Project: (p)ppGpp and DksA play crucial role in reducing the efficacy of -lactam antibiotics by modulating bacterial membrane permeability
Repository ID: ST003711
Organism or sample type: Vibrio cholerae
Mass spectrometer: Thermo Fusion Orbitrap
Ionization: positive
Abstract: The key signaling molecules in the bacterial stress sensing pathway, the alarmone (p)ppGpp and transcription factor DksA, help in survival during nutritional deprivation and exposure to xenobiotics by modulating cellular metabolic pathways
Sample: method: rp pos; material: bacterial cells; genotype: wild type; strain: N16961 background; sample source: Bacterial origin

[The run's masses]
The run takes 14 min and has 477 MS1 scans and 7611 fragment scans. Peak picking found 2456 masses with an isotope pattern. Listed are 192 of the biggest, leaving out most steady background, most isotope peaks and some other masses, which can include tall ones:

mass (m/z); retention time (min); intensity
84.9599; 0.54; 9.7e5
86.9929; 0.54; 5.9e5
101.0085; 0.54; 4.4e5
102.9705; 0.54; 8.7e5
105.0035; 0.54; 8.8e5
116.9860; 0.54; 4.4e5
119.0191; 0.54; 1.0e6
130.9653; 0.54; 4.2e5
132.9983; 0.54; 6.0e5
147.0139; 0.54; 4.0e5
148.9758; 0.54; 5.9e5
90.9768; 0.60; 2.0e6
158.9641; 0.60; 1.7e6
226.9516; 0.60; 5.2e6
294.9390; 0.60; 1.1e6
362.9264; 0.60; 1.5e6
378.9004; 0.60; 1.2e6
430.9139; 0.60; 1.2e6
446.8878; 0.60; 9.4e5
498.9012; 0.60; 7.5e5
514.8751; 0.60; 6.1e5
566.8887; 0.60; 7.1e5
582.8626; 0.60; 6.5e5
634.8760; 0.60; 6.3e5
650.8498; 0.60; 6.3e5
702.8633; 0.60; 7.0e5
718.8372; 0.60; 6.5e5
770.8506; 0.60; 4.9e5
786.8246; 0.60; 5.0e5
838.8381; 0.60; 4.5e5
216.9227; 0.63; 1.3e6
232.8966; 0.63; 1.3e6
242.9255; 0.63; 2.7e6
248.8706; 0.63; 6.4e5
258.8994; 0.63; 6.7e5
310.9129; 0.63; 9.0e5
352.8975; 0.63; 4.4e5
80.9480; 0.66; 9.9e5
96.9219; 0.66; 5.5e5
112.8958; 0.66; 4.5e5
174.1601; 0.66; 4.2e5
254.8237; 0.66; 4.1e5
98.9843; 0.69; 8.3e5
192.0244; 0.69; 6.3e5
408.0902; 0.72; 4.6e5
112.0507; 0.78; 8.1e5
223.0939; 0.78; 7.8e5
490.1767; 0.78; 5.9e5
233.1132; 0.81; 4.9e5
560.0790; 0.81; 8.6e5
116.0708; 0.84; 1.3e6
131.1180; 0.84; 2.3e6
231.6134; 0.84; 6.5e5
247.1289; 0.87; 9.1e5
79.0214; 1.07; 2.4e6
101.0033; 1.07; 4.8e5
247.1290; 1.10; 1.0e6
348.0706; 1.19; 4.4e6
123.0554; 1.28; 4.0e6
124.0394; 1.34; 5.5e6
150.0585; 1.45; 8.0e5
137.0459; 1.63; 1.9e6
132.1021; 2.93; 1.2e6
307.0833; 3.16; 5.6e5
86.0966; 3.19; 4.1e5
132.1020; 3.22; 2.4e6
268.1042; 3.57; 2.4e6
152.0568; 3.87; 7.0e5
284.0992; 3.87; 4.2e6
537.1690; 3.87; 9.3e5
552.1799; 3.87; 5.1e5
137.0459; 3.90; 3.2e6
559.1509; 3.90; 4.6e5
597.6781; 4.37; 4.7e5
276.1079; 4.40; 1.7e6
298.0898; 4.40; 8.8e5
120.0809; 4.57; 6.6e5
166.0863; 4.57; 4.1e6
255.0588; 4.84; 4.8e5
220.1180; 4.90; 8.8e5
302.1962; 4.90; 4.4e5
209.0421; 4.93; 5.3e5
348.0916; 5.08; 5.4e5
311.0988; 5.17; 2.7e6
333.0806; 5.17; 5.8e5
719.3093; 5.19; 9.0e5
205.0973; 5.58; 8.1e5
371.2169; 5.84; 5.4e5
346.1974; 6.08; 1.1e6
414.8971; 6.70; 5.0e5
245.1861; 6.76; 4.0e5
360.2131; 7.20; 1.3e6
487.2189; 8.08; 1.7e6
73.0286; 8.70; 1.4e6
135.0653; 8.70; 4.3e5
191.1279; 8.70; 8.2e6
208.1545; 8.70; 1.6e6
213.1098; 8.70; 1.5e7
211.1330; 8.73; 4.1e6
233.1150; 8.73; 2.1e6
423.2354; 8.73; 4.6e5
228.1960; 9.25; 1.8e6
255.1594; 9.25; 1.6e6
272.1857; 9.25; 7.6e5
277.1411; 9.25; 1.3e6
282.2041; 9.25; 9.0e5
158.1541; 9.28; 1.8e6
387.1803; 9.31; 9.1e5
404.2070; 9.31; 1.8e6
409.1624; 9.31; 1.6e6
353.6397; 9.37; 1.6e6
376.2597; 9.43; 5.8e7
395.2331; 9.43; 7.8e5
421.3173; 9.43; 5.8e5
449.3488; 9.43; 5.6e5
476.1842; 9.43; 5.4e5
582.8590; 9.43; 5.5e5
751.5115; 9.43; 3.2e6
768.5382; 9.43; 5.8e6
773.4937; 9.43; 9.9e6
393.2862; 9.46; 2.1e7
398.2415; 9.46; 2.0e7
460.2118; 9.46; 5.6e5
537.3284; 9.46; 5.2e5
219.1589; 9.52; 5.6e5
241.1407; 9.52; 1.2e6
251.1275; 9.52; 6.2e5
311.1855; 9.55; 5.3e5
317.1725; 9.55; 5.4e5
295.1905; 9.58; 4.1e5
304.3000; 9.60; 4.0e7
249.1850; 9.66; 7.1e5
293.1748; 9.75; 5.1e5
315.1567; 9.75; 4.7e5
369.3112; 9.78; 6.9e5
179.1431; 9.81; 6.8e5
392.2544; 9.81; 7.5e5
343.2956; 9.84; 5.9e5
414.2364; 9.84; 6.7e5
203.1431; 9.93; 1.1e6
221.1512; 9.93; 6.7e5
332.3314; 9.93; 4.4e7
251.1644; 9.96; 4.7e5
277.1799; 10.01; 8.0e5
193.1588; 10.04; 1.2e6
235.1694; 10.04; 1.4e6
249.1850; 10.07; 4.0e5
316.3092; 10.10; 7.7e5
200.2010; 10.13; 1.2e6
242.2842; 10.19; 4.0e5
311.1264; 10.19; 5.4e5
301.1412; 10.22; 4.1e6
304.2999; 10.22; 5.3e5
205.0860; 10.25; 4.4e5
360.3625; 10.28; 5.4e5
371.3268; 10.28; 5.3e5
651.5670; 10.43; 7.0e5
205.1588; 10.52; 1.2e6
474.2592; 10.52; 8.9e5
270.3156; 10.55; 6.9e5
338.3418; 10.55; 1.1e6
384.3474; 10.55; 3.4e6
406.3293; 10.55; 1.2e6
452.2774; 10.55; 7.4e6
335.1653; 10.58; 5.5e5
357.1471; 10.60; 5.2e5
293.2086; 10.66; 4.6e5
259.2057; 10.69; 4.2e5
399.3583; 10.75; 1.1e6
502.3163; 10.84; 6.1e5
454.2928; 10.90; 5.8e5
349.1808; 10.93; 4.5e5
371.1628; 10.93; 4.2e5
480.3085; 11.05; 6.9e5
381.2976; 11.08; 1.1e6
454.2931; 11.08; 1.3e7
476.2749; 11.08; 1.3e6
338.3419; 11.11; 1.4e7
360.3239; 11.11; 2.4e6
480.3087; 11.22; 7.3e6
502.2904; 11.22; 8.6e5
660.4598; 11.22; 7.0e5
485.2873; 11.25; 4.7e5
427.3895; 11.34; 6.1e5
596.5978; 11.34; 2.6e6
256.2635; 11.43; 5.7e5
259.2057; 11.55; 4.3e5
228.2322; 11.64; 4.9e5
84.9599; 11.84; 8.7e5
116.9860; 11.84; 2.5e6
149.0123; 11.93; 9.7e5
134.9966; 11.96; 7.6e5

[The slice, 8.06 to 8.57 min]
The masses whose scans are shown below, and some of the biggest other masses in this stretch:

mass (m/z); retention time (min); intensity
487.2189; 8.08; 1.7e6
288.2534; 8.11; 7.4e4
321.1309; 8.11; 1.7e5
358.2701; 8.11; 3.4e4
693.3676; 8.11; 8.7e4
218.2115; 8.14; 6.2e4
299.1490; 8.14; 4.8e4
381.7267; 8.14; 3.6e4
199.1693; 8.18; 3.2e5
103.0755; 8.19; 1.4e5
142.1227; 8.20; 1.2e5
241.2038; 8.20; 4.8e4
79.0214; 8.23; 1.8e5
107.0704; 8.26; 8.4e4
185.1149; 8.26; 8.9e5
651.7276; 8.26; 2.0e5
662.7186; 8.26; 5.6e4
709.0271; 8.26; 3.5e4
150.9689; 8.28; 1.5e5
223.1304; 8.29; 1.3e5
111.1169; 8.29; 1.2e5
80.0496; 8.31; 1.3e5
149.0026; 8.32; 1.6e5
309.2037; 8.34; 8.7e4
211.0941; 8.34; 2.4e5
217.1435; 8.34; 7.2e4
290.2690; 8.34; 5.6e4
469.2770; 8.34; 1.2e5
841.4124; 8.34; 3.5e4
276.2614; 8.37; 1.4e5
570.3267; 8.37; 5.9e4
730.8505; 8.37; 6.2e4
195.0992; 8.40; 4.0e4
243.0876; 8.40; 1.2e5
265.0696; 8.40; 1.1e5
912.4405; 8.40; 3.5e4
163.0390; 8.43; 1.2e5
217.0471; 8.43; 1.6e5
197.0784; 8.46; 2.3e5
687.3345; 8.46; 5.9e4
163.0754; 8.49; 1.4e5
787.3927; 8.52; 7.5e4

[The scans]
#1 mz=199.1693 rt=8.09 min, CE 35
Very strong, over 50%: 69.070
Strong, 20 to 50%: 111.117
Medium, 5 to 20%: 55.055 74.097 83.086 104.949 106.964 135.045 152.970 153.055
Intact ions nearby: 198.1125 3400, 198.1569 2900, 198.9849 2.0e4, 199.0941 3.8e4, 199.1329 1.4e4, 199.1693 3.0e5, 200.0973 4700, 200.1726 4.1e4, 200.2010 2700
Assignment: Likely formula C12H22O2 ([M+H]+, ion C12H23O2+).
Peaks:
- 111.117 C8H15+ loss of C4H8O2
- 83.086 C6H11+
- 69.070 C5H9+
- 55.055 C4H7+

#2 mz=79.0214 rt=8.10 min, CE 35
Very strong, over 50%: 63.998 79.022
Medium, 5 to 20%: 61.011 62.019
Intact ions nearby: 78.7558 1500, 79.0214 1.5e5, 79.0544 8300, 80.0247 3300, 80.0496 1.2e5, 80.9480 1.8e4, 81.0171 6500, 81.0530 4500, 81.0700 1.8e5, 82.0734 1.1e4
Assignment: [M+H]+ of C2H6OS: Dimethyl sulfoxide, C[S+](C)[O-].
Ranked candidates for C2H6OS [M+H]+:
- Dimethyl sulfoxide, C[S+](C)[O-]: 0.90
- other: 0.10
Peaks:
- 79.022 C2H7OS+ (precursor)
- 61.011 C2H5S+ loss of H2O

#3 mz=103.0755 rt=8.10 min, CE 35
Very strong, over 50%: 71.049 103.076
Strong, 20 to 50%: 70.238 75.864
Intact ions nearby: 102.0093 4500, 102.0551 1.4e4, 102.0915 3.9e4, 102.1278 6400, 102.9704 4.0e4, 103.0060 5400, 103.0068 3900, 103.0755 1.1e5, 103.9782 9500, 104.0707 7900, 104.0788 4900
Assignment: Likely formula C5H10O2 ([M+H]+, ion C5H11O2+). This scan alone may not settle the call.
Ranked candidates for C5H10O2 [M+H]+:
- Methyl butyrate, CCCC(=O)OC: 0.29
- 2-methoxy-2,3-dimethyloxirane, COC1(C)OC1C: 0.06
- 3-methoxy-2-methyloxetane, COC1COC1C: 0.06
- other: 0.59
Peaks:
- 103.076 C5H11O2+ (precursor)
- 71.049 C4H7O+ loss of CH4O

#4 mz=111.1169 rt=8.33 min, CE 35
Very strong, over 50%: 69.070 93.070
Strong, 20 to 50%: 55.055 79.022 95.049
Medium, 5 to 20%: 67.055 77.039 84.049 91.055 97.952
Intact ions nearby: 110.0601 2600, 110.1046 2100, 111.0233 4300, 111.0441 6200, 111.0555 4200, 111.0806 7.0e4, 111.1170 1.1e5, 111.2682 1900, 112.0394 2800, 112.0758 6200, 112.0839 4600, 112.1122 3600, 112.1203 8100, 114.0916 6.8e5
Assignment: The ion is C8H15+.

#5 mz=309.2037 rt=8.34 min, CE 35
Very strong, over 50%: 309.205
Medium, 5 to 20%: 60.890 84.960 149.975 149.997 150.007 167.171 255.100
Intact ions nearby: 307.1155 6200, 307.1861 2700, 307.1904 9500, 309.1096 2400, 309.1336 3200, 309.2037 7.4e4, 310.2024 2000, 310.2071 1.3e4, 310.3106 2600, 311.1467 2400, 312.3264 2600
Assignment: Tentative composition C16H30NaO4+. Another ion of the same compound would help confirm this.

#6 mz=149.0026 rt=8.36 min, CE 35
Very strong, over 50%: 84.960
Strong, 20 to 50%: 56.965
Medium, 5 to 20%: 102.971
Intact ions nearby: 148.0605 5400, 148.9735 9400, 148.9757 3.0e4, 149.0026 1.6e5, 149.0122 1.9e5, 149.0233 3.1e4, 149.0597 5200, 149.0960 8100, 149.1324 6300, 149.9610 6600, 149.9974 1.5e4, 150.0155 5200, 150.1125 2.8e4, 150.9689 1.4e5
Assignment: Likely calcium adduct ion: CaC5H5N2O+. The spectrum may be mixed.

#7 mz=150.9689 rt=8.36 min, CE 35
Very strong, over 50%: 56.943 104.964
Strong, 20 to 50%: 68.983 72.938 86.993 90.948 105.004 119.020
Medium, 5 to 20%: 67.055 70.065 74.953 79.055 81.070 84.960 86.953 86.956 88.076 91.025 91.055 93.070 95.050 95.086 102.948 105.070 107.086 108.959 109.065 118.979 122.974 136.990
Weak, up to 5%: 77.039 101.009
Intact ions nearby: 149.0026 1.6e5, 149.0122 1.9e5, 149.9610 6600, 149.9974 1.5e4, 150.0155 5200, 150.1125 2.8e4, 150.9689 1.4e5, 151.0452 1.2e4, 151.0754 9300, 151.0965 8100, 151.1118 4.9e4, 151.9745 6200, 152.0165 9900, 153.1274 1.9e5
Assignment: Likely iron adduct ion: FeC2H7O4+.

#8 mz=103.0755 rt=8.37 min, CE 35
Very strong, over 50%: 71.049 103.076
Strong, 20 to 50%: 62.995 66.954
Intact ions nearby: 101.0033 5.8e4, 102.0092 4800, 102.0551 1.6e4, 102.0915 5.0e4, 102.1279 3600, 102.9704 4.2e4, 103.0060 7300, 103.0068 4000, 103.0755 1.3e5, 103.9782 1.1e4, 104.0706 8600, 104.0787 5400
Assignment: Likely formula C5H10O2 ([M+H]+, ion C5H11O2+).
Ranked candidates for C5H10O2 [M+H]+:
- Methyl butyrate, CCCC(=O)OC: 0.31
- 2-methoxy-3-methylcyclopropan-1-ol, COC1C(C)C1O: 0.03
- 2-methoxy-3-methyloxetane, COC1OCC1C: 0.03
- 2-methoxy-2-methyloxetane, COC1(C)CCO1: 0.03
- other: 0.60
Peaks:
- 103.076 C5H11O2+ (precursor)
- 71.049 C4H7O+ loss of CH4O

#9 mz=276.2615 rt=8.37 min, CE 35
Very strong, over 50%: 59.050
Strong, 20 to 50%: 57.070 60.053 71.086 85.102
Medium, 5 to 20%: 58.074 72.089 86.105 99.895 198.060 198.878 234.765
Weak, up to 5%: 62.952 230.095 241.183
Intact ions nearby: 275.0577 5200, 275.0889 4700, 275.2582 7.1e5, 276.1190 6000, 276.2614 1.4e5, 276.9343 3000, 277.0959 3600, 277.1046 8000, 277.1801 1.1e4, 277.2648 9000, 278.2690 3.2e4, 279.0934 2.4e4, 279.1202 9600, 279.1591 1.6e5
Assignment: Likely formula C16H34O3 ([M+H]+, ion C16H35O3+). The selected precursor is its M+1 isotope peak.

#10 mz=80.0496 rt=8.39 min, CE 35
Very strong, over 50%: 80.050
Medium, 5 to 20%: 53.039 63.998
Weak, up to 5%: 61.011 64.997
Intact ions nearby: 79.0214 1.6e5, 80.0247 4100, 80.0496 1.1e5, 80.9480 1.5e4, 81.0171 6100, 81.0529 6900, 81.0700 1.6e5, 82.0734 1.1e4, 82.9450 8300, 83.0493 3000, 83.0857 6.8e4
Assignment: Tentative composition C5H6N+.

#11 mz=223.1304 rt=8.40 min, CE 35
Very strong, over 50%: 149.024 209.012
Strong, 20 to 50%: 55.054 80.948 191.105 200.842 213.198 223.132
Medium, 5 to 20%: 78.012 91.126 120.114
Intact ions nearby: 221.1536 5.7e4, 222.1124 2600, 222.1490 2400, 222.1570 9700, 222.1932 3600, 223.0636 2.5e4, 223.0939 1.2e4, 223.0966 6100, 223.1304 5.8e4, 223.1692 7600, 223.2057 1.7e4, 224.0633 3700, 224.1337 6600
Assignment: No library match. No formula scored well. Neutral losses: CH4O to 191.105. Small ions: 120.114 C4H14N3O+, 55.054 C4H7+. The spectrum may be mixed.

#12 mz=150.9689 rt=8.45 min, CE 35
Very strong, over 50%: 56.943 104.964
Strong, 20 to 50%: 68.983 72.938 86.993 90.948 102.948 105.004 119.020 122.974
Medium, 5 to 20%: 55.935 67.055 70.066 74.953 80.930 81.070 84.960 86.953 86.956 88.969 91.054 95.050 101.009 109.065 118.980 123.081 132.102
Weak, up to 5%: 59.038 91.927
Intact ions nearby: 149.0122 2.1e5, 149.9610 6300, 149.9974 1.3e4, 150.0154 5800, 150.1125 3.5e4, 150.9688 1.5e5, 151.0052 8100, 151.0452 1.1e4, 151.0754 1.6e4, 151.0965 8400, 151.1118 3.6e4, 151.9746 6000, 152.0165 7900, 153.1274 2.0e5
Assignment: Likely inorganic or metal-containing ion.

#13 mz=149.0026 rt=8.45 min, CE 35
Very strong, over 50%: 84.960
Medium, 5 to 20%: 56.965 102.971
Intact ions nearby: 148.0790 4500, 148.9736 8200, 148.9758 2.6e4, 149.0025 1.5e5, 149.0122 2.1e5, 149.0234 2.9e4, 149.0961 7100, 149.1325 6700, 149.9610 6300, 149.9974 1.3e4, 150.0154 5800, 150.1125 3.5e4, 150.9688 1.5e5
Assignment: Likely calcium adduct ion: CaC5H5N2O+. The spectrum may be mixed.

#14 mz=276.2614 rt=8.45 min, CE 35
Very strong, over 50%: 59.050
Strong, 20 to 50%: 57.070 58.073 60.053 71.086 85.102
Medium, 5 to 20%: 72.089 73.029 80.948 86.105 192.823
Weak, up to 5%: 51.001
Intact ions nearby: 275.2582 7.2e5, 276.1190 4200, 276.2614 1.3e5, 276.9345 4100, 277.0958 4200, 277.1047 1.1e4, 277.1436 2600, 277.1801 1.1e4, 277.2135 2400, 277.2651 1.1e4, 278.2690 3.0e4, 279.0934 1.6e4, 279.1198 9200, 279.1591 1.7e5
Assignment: Likely formula C16H34O3 ([M+H]+, ion C16H35O3+). The selected precursor is its M+1 isotope peak.

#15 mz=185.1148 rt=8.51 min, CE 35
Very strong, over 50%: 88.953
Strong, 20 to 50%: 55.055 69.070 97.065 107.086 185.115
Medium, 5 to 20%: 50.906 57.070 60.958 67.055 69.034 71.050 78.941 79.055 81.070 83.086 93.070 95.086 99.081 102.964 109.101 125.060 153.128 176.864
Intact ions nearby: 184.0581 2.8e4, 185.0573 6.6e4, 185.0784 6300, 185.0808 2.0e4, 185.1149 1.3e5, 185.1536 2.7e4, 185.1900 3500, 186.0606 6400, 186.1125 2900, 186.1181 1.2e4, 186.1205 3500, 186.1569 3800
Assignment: Tentative composition C8H18NaO3+. The spectrum may be mixed.
Peaks:
- 185.115 C8H18NaO3+ (precursor)
- 109.101 C8H13+
- 107.086 C8H11+
- 99.081 C6H11O+
- 97.065 C6H9O+
- 95.086 C7H11+
- 93.070 C7H9+
- 83.086 C6H11+
- 81.070 C6H9+
- 79.055 C6H7+
- 71.050 C4H7O+
- 69.070 C5H9+
- 69.034 C4H5O+
- 67.055 C5H7+
- 57.070 C4H9+
- 55.055 C4H7+

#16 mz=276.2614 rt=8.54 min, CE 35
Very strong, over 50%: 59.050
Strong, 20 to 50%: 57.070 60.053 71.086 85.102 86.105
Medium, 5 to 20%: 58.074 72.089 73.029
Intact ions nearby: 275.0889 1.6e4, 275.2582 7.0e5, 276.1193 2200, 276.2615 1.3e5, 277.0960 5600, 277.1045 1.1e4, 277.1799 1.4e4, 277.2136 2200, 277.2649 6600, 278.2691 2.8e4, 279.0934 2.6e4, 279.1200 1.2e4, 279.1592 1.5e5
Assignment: Likely formula C16H34O3 ([M+H]+, ion C16H35O3+). The selected precursor is its M+1 isotope peak.

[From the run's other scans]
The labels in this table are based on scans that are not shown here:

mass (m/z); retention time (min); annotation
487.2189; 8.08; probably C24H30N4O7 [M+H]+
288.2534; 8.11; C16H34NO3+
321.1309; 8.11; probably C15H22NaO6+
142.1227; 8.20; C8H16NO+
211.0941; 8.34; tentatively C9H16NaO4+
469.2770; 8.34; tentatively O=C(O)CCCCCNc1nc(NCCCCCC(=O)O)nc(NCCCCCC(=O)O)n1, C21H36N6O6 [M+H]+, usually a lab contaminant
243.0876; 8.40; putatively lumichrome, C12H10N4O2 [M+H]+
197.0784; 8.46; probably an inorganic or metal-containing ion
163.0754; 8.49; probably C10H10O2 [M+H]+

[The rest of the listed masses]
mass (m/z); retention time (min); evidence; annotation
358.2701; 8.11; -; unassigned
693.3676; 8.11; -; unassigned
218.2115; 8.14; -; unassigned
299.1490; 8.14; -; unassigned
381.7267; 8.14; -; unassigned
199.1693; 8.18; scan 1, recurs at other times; probably C12H22O2 [M+H]+ (perhaps background, or a peak's tail)
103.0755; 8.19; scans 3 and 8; probably C5H10O2 [M+H]+
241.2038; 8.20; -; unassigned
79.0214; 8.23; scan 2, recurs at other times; Dimethyl sulfoxide, C2H6OS [M+H]+, usually a lab contaminant (perhaps background, or a peak's tail)
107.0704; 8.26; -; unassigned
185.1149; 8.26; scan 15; tentatively C8H18NaO3+ (the spectrum may be mixed)
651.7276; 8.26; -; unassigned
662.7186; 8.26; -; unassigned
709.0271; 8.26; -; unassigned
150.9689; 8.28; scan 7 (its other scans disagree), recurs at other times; probably an iron adduct ion (perhaps background, or a peak's tail)
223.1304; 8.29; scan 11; unassigned
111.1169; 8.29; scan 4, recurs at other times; probably C8H15+ (perhaps background, or a peak's tail)
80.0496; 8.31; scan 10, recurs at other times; tentatively C5H6N+ (perhaps background, or a peak's tail)
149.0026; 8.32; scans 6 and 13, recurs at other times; probably a calcium adduct ion (perhaps background, or a peak's tail)
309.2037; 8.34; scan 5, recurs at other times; tentatively C16H30NaO4+ (perhaps background, or a peak's tail)
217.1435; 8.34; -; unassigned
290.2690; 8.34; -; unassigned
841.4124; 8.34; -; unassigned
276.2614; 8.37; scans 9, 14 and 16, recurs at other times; perhaps an isotope peak of C16H35O3+ (perhaps background, or a peak's tail)
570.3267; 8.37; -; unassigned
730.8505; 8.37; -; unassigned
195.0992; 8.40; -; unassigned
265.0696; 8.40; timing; probably [M+Na]+ of the molecule that gives 243.0876 (putatively lumichrome)
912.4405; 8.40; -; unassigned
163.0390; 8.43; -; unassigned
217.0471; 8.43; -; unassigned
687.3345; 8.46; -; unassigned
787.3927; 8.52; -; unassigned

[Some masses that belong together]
- At 8.40 min, 2 masses probably come from one molecule, putatively lumichrome (C12H10N4O2): 243.0876 [M+H]+ and 265.0696 [M+Na]+.